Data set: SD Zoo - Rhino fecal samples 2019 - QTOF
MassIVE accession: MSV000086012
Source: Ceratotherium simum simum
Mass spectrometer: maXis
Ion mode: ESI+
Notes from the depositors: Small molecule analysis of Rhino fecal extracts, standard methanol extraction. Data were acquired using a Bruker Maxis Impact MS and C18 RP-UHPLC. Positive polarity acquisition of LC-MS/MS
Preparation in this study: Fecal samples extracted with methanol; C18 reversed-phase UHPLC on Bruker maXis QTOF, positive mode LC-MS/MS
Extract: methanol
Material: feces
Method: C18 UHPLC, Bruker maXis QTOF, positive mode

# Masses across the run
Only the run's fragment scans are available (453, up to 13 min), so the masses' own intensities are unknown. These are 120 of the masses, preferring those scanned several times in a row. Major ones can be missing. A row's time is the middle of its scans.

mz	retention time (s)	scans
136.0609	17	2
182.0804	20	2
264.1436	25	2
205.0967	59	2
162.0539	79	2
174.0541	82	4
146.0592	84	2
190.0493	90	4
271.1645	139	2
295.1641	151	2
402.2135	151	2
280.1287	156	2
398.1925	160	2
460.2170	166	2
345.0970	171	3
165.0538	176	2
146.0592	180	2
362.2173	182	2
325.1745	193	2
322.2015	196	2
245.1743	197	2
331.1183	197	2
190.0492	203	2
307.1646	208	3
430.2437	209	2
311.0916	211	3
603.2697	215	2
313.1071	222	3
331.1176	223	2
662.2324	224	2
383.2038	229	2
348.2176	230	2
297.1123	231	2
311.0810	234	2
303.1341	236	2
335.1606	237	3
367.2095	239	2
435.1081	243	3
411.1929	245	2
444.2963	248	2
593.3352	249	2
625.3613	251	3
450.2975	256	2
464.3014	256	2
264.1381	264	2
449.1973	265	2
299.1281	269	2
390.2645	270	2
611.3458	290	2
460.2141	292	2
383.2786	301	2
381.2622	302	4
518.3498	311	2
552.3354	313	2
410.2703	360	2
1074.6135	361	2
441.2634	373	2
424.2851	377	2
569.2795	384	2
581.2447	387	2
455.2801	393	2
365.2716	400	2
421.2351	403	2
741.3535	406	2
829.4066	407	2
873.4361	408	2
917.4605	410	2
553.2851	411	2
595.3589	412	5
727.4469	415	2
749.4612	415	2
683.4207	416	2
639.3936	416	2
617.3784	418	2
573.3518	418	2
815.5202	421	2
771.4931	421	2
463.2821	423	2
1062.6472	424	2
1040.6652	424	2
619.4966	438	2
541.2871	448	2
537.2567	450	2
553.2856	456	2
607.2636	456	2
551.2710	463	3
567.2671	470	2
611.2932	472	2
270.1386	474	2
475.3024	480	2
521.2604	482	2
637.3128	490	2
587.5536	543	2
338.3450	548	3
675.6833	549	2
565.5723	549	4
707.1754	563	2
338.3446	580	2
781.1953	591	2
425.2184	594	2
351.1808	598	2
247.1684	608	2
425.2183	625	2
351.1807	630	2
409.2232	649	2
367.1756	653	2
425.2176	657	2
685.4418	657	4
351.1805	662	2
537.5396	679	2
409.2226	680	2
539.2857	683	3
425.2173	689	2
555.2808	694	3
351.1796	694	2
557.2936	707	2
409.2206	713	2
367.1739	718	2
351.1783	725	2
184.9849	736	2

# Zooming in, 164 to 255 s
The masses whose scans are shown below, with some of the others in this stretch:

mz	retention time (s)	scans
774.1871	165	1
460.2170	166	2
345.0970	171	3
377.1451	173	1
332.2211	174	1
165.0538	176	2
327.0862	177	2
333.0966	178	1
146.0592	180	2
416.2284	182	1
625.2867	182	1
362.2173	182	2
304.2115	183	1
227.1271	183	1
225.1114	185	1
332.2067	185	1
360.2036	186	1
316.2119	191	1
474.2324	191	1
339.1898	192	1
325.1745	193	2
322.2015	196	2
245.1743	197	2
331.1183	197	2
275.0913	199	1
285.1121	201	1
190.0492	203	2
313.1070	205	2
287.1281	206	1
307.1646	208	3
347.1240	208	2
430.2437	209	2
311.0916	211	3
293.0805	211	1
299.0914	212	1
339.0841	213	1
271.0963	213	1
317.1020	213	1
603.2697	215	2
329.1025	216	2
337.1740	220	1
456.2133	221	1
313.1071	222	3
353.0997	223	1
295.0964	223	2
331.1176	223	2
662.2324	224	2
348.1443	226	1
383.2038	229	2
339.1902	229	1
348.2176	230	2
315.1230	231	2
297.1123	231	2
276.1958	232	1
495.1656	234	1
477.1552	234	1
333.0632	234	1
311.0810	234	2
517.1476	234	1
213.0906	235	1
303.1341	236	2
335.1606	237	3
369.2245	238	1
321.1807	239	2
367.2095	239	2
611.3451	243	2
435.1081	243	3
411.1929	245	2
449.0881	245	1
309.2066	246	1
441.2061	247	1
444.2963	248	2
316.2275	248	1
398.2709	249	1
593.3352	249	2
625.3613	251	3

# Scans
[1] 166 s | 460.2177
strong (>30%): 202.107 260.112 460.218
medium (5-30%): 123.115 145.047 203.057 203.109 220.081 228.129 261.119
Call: Ion formula probably C21H34NO10+.
Chance of each structure for C21H33NO10 [M+H]+: 0.11 CC1(C)CC(OC(=O)CCC(=O)O)CC(C)(C)N1CCOC(=O)CCC(=O)OCC(=O)O (in silico); 0.89 none of these
Assigned peaks: 123.115 = C9H15+; 145.047 = C6H9O4+; 202.107 = C9H16NO4+; 220.081 = C8H14NO6+; 260.112 = C11H18NO6+; 460.218 = C21H34NO10+ (precursor)

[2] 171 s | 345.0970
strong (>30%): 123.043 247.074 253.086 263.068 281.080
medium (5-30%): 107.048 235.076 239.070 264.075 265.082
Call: C18H17O7+; most likely C18H16O7 as [M+H]+. No structure assigned.
Assigned peaks: 107.048 = C7H7O+; 123.043 = C7H7O2+; 235.076 = C16H11O2+; 239.070 = C15H11O3+; 247.074 = C17H11O2+; 253.086 = C16H13O3+ (loss of C2H4O4); 263.068 = C17H11O3+; 265.082 = C17H13O3+ (loss of CH4O4); 281.080 = C17H13O4+ (loss of CH2O2 + H2O)

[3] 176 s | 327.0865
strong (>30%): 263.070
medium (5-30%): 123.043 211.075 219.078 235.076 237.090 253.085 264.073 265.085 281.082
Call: C18H15O6+; most likely C18H14O6 as [M+H]+. No structure assigned.
Assigned peaks: 123.043 = C7H7O2+; 211.075 = C14H11O2+; 219.078 = C16H11O+; 235.076 = C16H11O2+ (loss of C2H4O4); 237.090 = C16H13O2+ (loss of C2H2O4); 253.085 = C16H13O3+ (loss of C2H2O3); 263.070 = C17H11O3+ (loss of CH2O2 + H2O); 265.085 = C17H13O3+ (loss of CH2O3); 281.082 = C17H13O4+ (loss of CH2O2)

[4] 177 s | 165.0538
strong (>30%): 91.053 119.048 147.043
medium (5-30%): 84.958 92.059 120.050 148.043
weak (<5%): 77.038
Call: Composition C9H9O3+; not identified further.
Assigned peaks: 77.038 = C6H5+ (loss of C3H4O3); 91.053 = C7H7+ (loss of C2H2O3); 119.048 = C8H7O+ (loss of CH2O2); 147.043 = C9H7O2+ (loss of H2O)

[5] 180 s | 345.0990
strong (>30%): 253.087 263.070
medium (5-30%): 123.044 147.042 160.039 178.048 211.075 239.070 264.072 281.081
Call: Ion formula probably C18H17O7+.
Assigned peaks: 123.044 = C7H7O2+; 147.042 = C9H7O2+; 211.075 = C14H11O2+; 239.070 = C15H11O3+; 253.087 = C16H13O3+ (loss of C2H4O4); 263.070 = C17H11O3+; 281.081 = C17H13O4+ (loss of CH2O2 + H2O)

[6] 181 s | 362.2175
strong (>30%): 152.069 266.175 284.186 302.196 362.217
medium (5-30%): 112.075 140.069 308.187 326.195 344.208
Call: C17H32NO7+; most likely C17H31NO7 as [M+H]+. No structure assigned.
Assigned peaks: 112.075 = C6H10NO+; 140.069 = C7H10NO2+; 152.069 = C8H10NO2+; 266.175 = C15H24NO3+; 284.186 = C15H26NO4+ (loss of C2H6O3); 302.196 = C15H28NO5+ (loss of C2H4O2); 308.187 = C17H26NO4+ (loss of 3 H2O); 326.195 = C17H28NO5+ (loss of 2 H2O); 344.208 = C17H30NO6+ (loss of H2O); 362.217 = C17H32NO7+ (precursor)

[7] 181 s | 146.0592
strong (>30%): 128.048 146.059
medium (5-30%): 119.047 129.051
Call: Composition C9H8NO+; not identified further.
Assigned peaks: 119.047 = C8H7O+ (loss of HCN); 128.048 = C9H6N+ (loss of H2O); 146.059 = C9H8NO+ (precursor)

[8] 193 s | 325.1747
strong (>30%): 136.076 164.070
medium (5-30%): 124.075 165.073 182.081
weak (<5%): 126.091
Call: C16H25N2O5+; most likely C16H24N2O5 as [M+H]+. No structure assigned. A better scan would help confirm this.
Assigned peaks: 124.075 = C7H10NO+; 126.091 = C7H12NO+; 136.076 = C8H10NO+; 164.070 = C9H10NO2+; 182.081 = C9H12NO3+

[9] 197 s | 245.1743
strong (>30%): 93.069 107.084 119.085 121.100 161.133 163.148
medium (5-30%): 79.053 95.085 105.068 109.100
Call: C13H25O4+; most likely C13H24O4 as [M+H]+. No structure assigned.
Assigned peaks: 79.053 = C6H7+; 93.069 = C7H9+; 95.085 = C7H11+; 105.068 = C8H9+; 107.084 = C8H11+; 109.100 = C8H13+; 119.085 = C9H11+; 121.100 = C9H13+; 161.133 = C12H17+; 163.148 = C12H19+

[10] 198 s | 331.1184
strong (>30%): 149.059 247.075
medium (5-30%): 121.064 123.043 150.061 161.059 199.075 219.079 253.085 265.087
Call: C18H19O6+; most likely C18H18O6 as [M+H]+. No structure assigned. A better scan would help confirm this.
Assigned peaks: 121.064 = C8H9O+; 123.043 = C7H7O2+; 149.059 = C9H9O2+; 161.059 = C10H9O2+; 199.075 = C13H11O2+; 219.079 = C16H11O+; 247.075 = C17H11O2+; 253.085 = C16H13O3+ (loss of C2H6O3)

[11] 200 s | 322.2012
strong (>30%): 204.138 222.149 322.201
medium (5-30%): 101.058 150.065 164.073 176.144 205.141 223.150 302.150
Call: Ion formula probably C18H28NO4+.
Assigned peaks: 101.058 = C5H9O2+; 176.144 = C12H18N+; 204.138 = C13H18NO+; 222.149 = C13H20NO2+

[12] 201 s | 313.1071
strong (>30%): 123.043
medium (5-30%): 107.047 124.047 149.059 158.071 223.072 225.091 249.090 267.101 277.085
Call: Composition C18H17O5+; not identified further.
Assigned peaks: 107.047 = C7H7O+; 123.043 = C7H7O2+; 149.059 = C9H9O2+; 223.072 = C15H11O2+ (loss of C3H6O3); 225.091 = C15H13O2+ (loss of C3H4O3); 249.090 = C17H13O2+ (loss of CH2O2 + H2O); 267.101 = C17H15O3+ (loss of CH2O2); 277.085 = C18H13O3+ (loss of 2 H2O)

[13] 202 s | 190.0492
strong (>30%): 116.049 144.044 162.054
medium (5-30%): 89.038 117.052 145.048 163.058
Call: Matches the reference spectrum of Kynurenic acid. Formula C10H7NO3, ion [M+H]+, structure c12ccccc1nc(C(=O)O)cc2O.
Assigned peaks: 89.038 = C7H5+; 116.049 = C8H6N+ (loss of C2H2O3); 144.044 = C9H6NO+ (loss of CH2O2); 162.054 = C9H8NO2+ (loss of CO)

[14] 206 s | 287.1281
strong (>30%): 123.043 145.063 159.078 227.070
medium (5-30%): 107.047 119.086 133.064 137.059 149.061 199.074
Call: Ion formula probably C17H19O4+.
Assigned peaks: 107.047 = C7H7O+; 119.086 = C9H11+; 123.043 = C7H7O2+; 133.064 = C9H9O+; 137.059 = C8H9O2+; 145.063 = C10H9O+; 149.061 = C9H9O2+; 159.078 = C11H11O+; 199.074 = C13H11O2+ (loss of C4H8O2); 227.070 = C14H11O3+ (loss of C3H8O)

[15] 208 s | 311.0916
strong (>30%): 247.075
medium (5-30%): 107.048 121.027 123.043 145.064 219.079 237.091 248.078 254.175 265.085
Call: C18H15O5+; most likely C18H14O5 as [M+H]+. No structure assigned.
Assigned peaks: 107.048 = C7H7O+; 121.027 = C7H5O2+; 123.043 = C7H7O2+; 145.064 = C10H9O+; 219.079 = C16H11O+ (loss of C2H4O4); 237.091 = C16H13O2+ (loss of C2H2O3); 247.075 = C17H11O2+ (loss of CH2O2 + H2O); 265.085 = C17H13O3+ (loss of CH2O2)

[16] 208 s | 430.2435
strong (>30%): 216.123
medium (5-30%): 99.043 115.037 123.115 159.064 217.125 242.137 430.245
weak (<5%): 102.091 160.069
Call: Likely COC(=O)CCC(=O)OCCN1C(C)(C)CC(OC(=O)CCC(=O)OC)CC1(C)C (C21H35NO8, [M+H]+).
Chance of each structure for C21H35NO8 [M+H]+: 0.77 COC(=O)CCC(=O)OCCN1C(C)(C)CC(OC(=O)CCC(=O)OC)CC1(C)C; 0.23 none of these
Assigned peaks: 99.043 = C5H7O2+; 102.091 = C5H12NO+; 115.037 = C5H7O3+ (*C(=O)CCC(=O)OC); 123.115 = C9H15+; 159.064 = C7H11O4+ (*CCOC(=O)CCC(=O)OC); 216.123 = C10H18NO4+; 242.137 = C12H20NO4+; 430.245 = C21H36NO8+ (precursor)

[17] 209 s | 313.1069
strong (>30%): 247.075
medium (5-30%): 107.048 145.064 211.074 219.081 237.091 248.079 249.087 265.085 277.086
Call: C18H17O5+; most likely C18H16O5 as [M+H]+. No structure assigned.
Assigned peaks: 107.048 = C7H7O+; 145.064 = C10H9O+; 211.074 = C14H11O2+; 219.081 = C16H11O+ (loss of C2H6O4); 237.091 = C16H13O2+ (loss of C2H4O3); 247.075 = C17H11O2+; 249.087 = C17H13O2+ (loss of CH2O2 + H2O); 265.085 = C17H13O3+ (loss of CH4O2); 277.086 = C18H13O3+ (loss of 2 H2O)

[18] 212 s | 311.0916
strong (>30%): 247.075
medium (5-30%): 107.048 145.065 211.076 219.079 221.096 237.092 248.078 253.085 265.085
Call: C18H15O5+; most likely C18H14O5 as [M+H]+. No structure assigned.
Assigned peaks: 107.048 = C7H7O+; 145.065 = C10H9O+; 211.076 = C14H11O2+; 219.079 = C16H11O+ (loss of C2H4O4); 221.096 = C16H13O+ (loss of C2H2O4); 237.092 = C16H13O2+ (loss of C2H2O3); 247.075 = C17H11O2+ (loss of CH2O2 + H2O); 253.085 = C16H13O3+ (loss of C2H2O2); 265.085 = C17H13O3+ (loss of CH2O2)

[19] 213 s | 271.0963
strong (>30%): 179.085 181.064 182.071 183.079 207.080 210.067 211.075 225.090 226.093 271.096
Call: Composition C16H15O4+; not identified further.
Assigned peaks: 179.085 = C14H11+ (loss of C2H4O4); 181.064 = C13H9O+ (loss of C3H6O3); 183.079 = C13H11O+ (loss of C3H4O3); 207.080 = C15H11O+ (loss of CH2O2 + H2O); 211.075 = C14H11O2+ (loss of C2H4O2); 225.090 = C15H13O2+ (loss of CH2O2); 271.096 = C16H15O4+ (precursor)

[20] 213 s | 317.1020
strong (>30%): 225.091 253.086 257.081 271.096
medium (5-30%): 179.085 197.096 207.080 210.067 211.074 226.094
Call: C17H17O6+; most likely C17H16O6 as [M+H]+. No structure assigned.
Chance of each structure for C17H16O6 [M+H]+: 0.08 O=C(O)Cc1cc(Cc2ccc(O)c(CC(=O)O)c2)ccc1O; 0.03 O=C(O)CCc1ccc(O)c(-c2cc(CC(=O)O)ccc2O)c1 (in silico); 0.89 none of these
Assigned peaks: 179.085 = C14H11+; 197.096 = C14H13O+; 207.080 = C15H11O+; 211.074 = C14H11O2+; 225.091 = C15H13O2+ (loss of C2H4O4); 253.086 = C16H13O3+ (loss of CH2O2 + H2O); 257.081 = C15H13O4+ (loss of C2H4O2); 271.096 = C16H15O4+ (loss of CH2O2)

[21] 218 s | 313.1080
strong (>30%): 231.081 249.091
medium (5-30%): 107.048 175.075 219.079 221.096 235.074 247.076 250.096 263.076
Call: C18H17O5+; most likely C18H16O5 as [M+H]+. No structure assigned. A better scan would help confirm this.
Assigned peaks: 107.048 = C7H7O+; 175.075 = C11H11O2+; 219.079 = C16H11O+ (loss of C2H6O4); 221.096 = C16H13O+ (loss of C2H4O4); 231.081 = C17H11O+; 235.074 = C16H11O2+ (loss of C2H6O3); 247.076 = C17H11O2+; 249.091 = C17H13O2+ (loss of CH2O2 + H2O)

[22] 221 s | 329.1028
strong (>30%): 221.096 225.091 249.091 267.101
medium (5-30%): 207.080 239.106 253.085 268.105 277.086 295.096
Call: C18H17O6+; most likely C18H16O6 as [M+H]+. No structure assigned.
Assigned peaks: 207.080 = C15H11O+; 221.096 = C16H13O+; 225.091 = C15H13O2+; 239.106 = C16H15O2+ (loss of C2H2O4); 249.091 = C17H13O2+ (loss of CH4O4); 253.085 = C16H13O3+ (loss of C2H4O3); 267.101 = C17H15O3+ (loss of CH2O3)

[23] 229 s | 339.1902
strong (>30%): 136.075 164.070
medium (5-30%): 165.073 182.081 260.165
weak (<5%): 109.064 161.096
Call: Candidate ion formulas, none certain: C17H27N2O5+, score 0.30.

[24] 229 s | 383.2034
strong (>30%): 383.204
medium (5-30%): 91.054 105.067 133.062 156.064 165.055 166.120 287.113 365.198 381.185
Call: Ion formula probably C24H31O2S+. A better scan would help confirm this.

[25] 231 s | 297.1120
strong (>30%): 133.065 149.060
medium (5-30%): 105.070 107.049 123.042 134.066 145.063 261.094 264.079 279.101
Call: Composition C18H17O4+; not identified further.
Chance of each structure for C18H18O5 [M+H-H2O]+: 0.24 4-Hydroxyenterolactone, O=C1OCC(Cc2cccc(O)c2)C1Cc1ccc(O)c(O)c1; 0.20 5-Hydroxyenterolactone, O=C1OCC(Cc2cccc(O)c2)C1Cc1cc(O)cc(O)c1; 0.09 6-Hydroxyenterolactone, O=C1OCC(Cc2cccc(O)c2)C1Cc1cc(O)ccc1O; 0.04 2-Hydroxyenterolactone, O=C1OCC(Cc2cccc(O)c2)C1Cc1cccc(O)c1O; 0.43 none of these
Assigned peaks: 105.070 = C8H9+; 107.049 = C7H7O+; 123.042 = C7H7O2+; 133.065 = C9H9O+; 145.063 = C10H9O+; 149.060 = C9H9O2+; 279.101 = C18H15O3+ (loss of H2O)

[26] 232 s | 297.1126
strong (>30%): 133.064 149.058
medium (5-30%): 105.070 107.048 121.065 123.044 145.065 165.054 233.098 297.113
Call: Composition C18H17O4+; not identified further.
Chance of each structure for C18H18O5 [M+H-H2O]+: 0.24 4-Hydroxyenterolactone, O=C1OCC(Cc2cccc(O)c2)C1Cc1ccc(O)c(O)c1; 0.20 5-Hydroxyenterolactone, O=C1OCC(Cc2cccc(O)c2)C1Cc1cc(O)cc(O)c1; 0.09 6-Hydroxyenterolactone, O=C1OCC(Cc2cccc(O)c2)C1Cc1cc(O)ccc1O; 0.04 2-Hydroxyenterolactone, O=C1OCC(Cc2cccc(O)c2)C1Cc1cccc(O)c1O; 0.43 none of these
Assigned peaks: 105.070 = C8H9+; 107.048 = C7H7O+; 121.065 = C8H9O+; 123.044 = C7H7O2+; 133.064 = C9H9O+; 145.065 = C10H9O+; 149.058 = C9H9O2+; 165.054 = C9H9O3+; 297.113 = C18H17O4+ (precursor)

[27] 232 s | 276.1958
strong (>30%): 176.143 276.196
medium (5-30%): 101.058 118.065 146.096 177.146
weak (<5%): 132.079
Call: Composition C17H26NO2+; not identified further.
Assigned peaks: 101.058 = C5H9O2+; 118.065 = C8H8N+; 132.079 = C9H10N+; 146.096 = C10H12N+; 176.143 = C12H18N+; 276.196 = C17H26NO2+ (precursor)

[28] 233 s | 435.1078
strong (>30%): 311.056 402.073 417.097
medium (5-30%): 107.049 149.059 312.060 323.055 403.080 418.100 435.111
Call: C24H19O8+; most likely C24H18O8 as [M+H]+. No structure assigned.
Assigned peaks: 107.049 = C7H7O+; 149.059 = C9H9O2+; 311.056 = C17H11O6+; 323.055 = C18H11O6+; 403.080 = C23H15O7+ (loss of CH4O); 417.097 = C24H17O7+ (loss of H2O)

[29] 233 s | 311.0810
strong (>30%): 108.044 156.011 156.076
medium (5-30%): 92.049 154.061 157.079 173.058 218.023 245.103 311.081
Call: Likely Sulfadimethoxine, COc1cc(NS(=O)(=O)c2ccc(N)cc2)nc(OC)n1 (C12H14N4O4S, [M+H]+). Likely class: Benzene and substituted derivatives.
Chance of each structure for C12H14N4O4S [M+H]+: 0.79 Sulfadimethoxine, COc1cc(NS(=O)(=O)c2ccc(N)cc2)nc(OC)n1; 0.09 sulphamoprine, COc1cc(OC)nc(NS(=O)(=O)c2ccc(N)cc2)n1; 0.05 Sulfadoxine, COc1ncnc(NS(=O)(=O)c2ccc(N)cc2)c1OC; 0.07 none of these
Assigned peaks: 92.049 = C6H6N+ (*c1ccc(N)cc1); 108.044 = C6H6NO+; 154.061 = C6H8N3O2+ (*Nc1cc(OC)nc(OC)n1); 156.011 = C6H6NO2S+ (*S(=O)(=O)c1ccc(N)cc1); 156.076 = C6H10N3O2+ (*Nc1cc(OC)nc(OC)n1); 218.023 = C6H8N3O4S+ (*S(=O)(=O)Nc1cc(OC)nc(OC)n1); 245.103 = C12H13N4O2+ (loss of H2O2S); 311.081 = C12H15N4O4S+ (precursor)

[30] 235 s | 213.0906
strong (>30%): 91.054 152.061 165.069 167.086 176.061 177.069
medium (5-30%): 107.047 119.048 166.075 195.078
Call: Composition C14H13O2+; not identified further.
Assigned peaks: 91.054 = C7H7+; 107.047 = C7H7O+; 119.048 = C8H7O+ (loss of C6H6O); 165.069 = C13H9+ (loss of CH4O2); 167.086 = C13H11+ (loss of CH2O2); 177.069 = C14H9+ (loss of 2 H2O); 195.078 = C14H11O+ (loss of H2O)

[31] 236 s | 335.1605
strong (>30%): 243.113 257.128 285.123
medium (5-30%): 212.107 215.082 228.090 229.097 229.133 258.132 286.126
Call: C17H23N2O5+; most likely C17H22N2O5 as [M+H]+. No structure assigned.
Assigned peaks: 212.107 = C14H14NO+; 215.082 = C12H11N2O2+; 229.097 = C13H13N2O2+; 229.133 = C14H17N2O+; 243.113 = C14H15N2O2+ (loss of C3H8O3); 257.128 = C15H17N2O2+ (loss of C2H6O3); 285.123 = C16H17N2O3+

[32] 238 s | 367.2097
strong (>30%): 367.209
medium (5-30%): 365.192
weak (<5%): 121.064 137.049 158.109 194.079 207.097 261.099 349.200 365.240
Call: Ion formula probably C18H32NaO6+. A better scan would help confirm this.

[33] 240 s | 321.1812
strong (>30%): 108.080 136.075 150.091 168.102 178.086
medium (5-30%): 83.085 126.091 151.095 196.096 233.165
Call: C17H25N2O4+; most likely C17H24N2O4 as [M+H]+. No structure assigned. A better scan would help confirm this.
Assigned peaks: 83.085 = C6H11+; 108.080 = C7H10N+; 126.091 = C7H12NO+; 136.075 = C8H10NO+; 150.091 = C9H12NO+; 168.102 = C9H14NO2+; 178.086 = C10H12NO2+; 196.096 = C10H14NO3+; 233.165 = C14H21N2O+ (loss of C3H4O3)

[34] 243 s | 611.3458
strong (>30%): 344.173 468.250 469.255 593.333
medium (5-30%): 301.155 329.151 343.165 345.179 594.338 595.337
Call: Neutral losses: H2O to 593.333. Candidate ion formulas, none certain: C38H47N2O5+, score 0.27.

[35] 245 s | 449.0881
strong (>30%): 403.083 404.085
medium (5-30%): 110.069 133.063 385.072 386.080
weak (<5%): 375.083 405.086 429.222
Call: C24H17O9+; most likely C24H16O9 as [M+H]+. No structure assigned.
Chance of each structure for C24H16O9 [M+H]+: 0.04 CC(C(=O)O)c1c(O)cc2c(c1C(=O)O)C1(OC(=O)c3ccccc31)c1ccc(O)cc1O2; 0.04 11-O-Demethyl-6-deoxypradinone I, Cc1cc2c(c(O)c1C(=O)O)-c1c(cc3c(c1O)C(=O)c1cc(O)cc(O)c1C3=O)CC2O; 0.04 CC(C(=O)O)c1ccc2c(c1C(=O)O)C(=O)OC21c2ccc(O)cc2Oc2cc(O)ccc21; 0.88 none of these
Assigned peaks: 133.063 = C9H9O+; 375.083 = C22H15O6+ (loss of C2H2O3); 385.072 = C23H13O6+ (loss of CH2O2 + H2O); 403.083 = C23H15O7+ (loss of CH2O2)

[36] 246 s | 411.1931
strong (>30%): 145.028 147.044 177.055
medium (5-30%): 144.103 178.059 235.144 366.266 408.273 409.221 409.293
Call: Likely COc1cc(C=CC(=O)NCCCCNC(=O)C=Cc2ccc(O)cc2)ccc1O (C23H26N2O5, [M+H]+).
Chance of each structure for C23H26N2O5 [M+H]+: 0.75 COc1cc(C=CC(=O)NCCCCNC(=O)C=Cc2ccc(O)cc2)ccc1O; 0.25 none of these
Assigned peaks: 144.103 = C7H14NO2+; 145.028 = C9H5O2+; 147.044 = C9H7O2+ coumaroyl acylium; 177.055 = C10H9O3+ feruloyl acylium

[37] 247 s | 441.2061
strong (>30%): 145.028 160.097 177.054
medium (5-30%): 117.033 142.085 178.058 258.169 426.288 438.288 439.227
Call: Likely Diferuloyl putrescine, COc1cc(C=CC(=O)NCCCCNC(=O)C=Cc2ccc(O)c(OC)c2)ccc1O or a close isomer (C24H28N2O6, [M+H]+). A better scan would help confirm this.
Chance of each structure for C24H28N2O6 [M+H]+: 0.42 Diferuloyl putrescine, COc1cc(C=CC(=O)NCCCCNC(=O)C=Cc2ccc(O)c(OC)c2)ccc1O; 0.08 COc1cc(C=CC(=O)N(CCCCN)C(=O)C=Cc2ccc(O)c(OC)c2)ccc1O; 0.03 COc1cc(C=CC(=O)C(N)CCC(N)C(=O)C=Cc2ccc(O)c(OC)c2)ccc1O; 0.47 none of these
Assigned peaks: 117.033 = C8H5O+; 142.085 = C7H12NO2+; 145.028 = C9H5O2+; 160.097 = C7H14NO3+; 177.054 = C10H9O3+

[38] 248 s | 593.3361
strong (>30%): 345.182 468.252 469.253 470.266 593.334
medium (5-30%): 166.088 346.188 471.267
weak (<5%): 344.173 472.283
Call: C33H45N4O6+; most likely C33H44N4O6 as [M+H]+. No structure assigned. A better scan would help confirm this.
Chance of each structure for C33H44N4O6 [M+H]+: 0.10 CCC1=C(C)C(=O)NC1CC1=NC(=Cc2[nH]c(CC3NC(=O)C(CC)C3C)c(C)c2CCC(=O)O)C(CCC(=O)O)=C1C (in silico); 0.03 CCC=C(C)C(Cc1[nH]c(C=C2N=C(CC3NC(=O)C(C)=C3CC)C(C)=C2CCC(=O)O)c(CCC(=O)O)c1C)NC=O; 0.87 none of these
Assigned peaks: 344.173 = C22H22N3O+; 468.252 = C31H34NO3+; 472.283 = C31H38NO3+; 593.334 = C33H45N4O6+ (precursor)

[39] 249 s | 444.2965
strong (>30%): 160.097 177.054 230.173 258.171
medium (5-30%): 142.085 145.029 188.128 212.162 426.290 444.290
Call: Composition C23H42NO7+; not identified further. A better scan would help confirm this.
Assigned peaks: 142.085 = C7H12NO2+; 145.029 = C9H5O2+; 160.097 = C7H14NO3+; 177.054 = C10H9O3+; 188.128 = C9H18NO3+; 212.162 = C12H22NO2+; 230.173 = C12H24NO3+; 258.171 = C13H24NO4+

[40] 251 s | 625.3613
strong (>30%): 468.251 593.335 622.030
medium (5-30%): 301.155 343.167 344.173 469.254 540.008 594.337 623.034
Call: C34H49N4O7+; most likely C34H48N4O7 as [M+H]+. No structure assigned.
Assigned peaks: 344.173 = C22H22N3O+; 593.335 = C33H45N4O6+ (loss of CH4O)

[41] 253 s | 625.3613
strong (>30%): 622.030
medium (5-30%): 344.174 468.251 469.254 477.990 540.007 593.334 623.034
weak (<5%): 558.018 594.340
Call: Composition C34H49N4O7+; not identified further. A better scan would help confirm this. Much of the strong signal is not assigned to this ion.

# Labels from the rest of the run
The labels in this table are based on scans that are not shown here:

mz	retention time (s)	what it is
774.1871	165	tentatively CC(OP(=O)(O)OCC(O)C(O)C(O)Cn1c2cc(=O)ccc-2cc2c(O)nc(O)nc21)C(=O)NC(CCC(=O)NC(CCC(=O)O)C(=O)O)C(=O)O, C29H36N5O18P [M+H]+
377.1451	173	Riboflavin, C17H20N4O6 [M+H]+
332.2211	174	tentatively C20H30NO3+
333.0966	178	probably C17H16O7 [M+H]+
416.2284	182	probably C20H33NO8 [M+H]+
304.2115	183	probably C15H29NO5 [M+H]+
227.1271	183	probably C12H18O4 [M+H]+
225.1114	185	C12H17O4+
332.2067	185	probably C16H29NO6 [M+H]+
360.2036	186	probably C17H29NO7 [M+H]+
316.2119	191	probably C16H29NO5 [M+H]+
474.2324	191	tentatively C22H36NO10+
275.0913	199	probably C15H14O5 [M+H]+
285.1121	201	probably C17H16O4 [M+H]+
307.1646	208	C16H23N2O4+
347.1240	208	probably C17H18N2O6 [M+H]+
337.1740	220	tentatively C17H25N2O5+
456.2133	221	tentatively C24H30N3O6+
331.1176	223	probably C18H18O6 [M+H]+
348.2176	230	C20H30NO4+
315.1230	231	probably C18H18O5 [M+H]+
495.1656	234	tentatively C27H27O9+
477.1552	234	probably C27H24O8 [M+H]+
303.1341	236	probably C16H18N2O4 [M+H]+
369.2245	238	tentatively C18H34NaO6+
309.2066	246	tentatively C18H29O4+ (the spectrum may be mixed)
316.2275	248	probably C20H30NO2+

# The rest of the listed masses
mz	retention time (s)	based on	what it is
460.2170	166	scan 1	tentatively C21H34NO10+
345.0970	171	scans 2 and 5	probably C18H16O7 [M+H]+
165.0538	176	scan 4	C9H9O3+
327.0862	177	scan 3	probably C18H14O6 [M+H]+
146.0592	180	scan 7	C9H8NO+
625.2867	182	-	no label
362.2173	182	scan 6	probably C17H31NO7 [M+H]+
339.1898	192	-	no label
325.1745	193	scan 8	probably C16H24N2O5 [M+H]+
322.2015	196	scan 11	tentatively C18H28NO4+
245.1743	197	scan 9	probably C13H24O4 [M+H]+
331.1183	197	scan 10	probably C18H18O6 [M+H]+
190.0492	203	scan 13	putatively Kynurenic acid, C10H7NO3 [M+H]+
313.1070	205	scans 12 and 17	probably C18H16O5 [M+H]+
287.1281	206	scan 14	tentatively C17H19O4+
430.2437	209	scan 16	likely COC(=O)CCC(=O)OCCN1C(C)(C)CC(OC(=O)CCC(=O)OC)CC1(C)C, C21H35NO8 [M+H]+, usually a lab contaminant
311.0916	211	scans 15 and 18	probably C18H14O5 [M+H]+
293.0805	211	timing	probably [M+H-H2O]+ of the molecule that gives 311.0916 (C18H14O5)
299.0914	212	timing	probably [M+H-H2O]+ of the molecule that gives 317.1020 (C17H16O6)
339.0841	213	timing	probably [M+Na]+ of the molecule that gives 317.1020 (C17H16O6)
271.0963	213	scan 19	C16H15O4+
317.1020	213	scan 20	probably C17H16O6 [M+H]+
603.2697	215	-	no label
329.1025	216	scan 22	probably C18H16O6 [M+H]+
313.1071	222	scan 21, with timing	probably [M+H-H2O]+ of the molecule that gives 331.1176 (C18H18O6)
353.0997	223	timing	probably [M+Na]+ of the molecule that gives 331.1176 (C18H18O6)
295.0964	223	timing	probably [M+H-2H2O]+ of the molecule that gives 331.1176 (C18H18O6)
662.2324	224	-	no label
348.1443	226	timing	probably [M+NH4]+ of the molecule that gives 331.1176 (C18H18O6)
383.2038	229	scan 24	tentatively C24H31O2S+
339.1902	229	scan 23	no label
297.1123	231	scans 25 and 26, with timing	probably [M+H-H2O]+ of the molecule that gives 315.1230 (C18H18O5)
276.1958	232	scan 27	C17H26NO2+
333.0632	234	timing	probably [M+Na]+ of the molecule that gives 311.0810 (likely Sulfadimethoxine), often an added standard
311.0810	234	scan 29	likely Sulfadimethoxine, C12H14N4O4S [M+H]+, often an added standard
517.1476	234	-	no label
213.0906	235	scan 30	C14H13O2+
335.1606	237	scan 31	probably C17H22N2O5 [M+H]+
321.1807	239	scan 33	probably C17H24N2O4 [M+H]+
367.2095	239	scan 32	tentatively C18H32NaO6+
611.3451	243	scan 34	no label
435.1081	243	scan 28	probably C24H18O8 [M+H]+
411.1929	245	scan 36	likely COc1cc(C=CC(=O)NCCCCNC(=O)C=Cc2ccc(O)cc2)ccc1O, C23H26N2O5 [M+H]+
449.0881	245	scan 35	probably C24H16O9 [M+H]+
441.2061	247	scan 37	likely Diferuloyl putrescine or an isomer, C24H28N2O6 [M+H]+
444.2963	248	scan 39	probably C23H42NO7+
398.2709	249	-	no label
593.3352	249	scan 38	probably C33H44N4O6 [M+H]+
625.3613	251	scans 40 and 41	probably C34H48N4O7 [M+H]+

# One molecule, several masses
- At 211 s, 2 masses probably come from one molecule, C18H14O5: 311.0916 [M+H]+ and 293.0805 [M+H-H2O]+.
- At 213 s, 3 masses probably come from one molecule, C17H16O6: 317.1020 [M+H]+, 339.0841 [M+Na]+ and 299.0914 [M+H-H2O]+.
- At 223 s, 5 masses probably come from one molecule, C18H18O6: 331.1176 [M+H]+, 353.0997 [M+Na]+, 348.1443 [M+NH4]+, 313.1071 [M+H-H2O]+ and 295.0964 [M+H-2H2O]+.
- At 231 s, 2 masses probably come from one molecule, C18H18O5: 315.1230 [M+H]+ and 297.1123 [M+H-H2O]+.
- At 234 s, 2 masses probably come from one molecule, likely Sulfadimethoxine (C12H14N4O4S), often an added standard: 311.0810 [M+H]+ and 333.0632 [M+Na]+.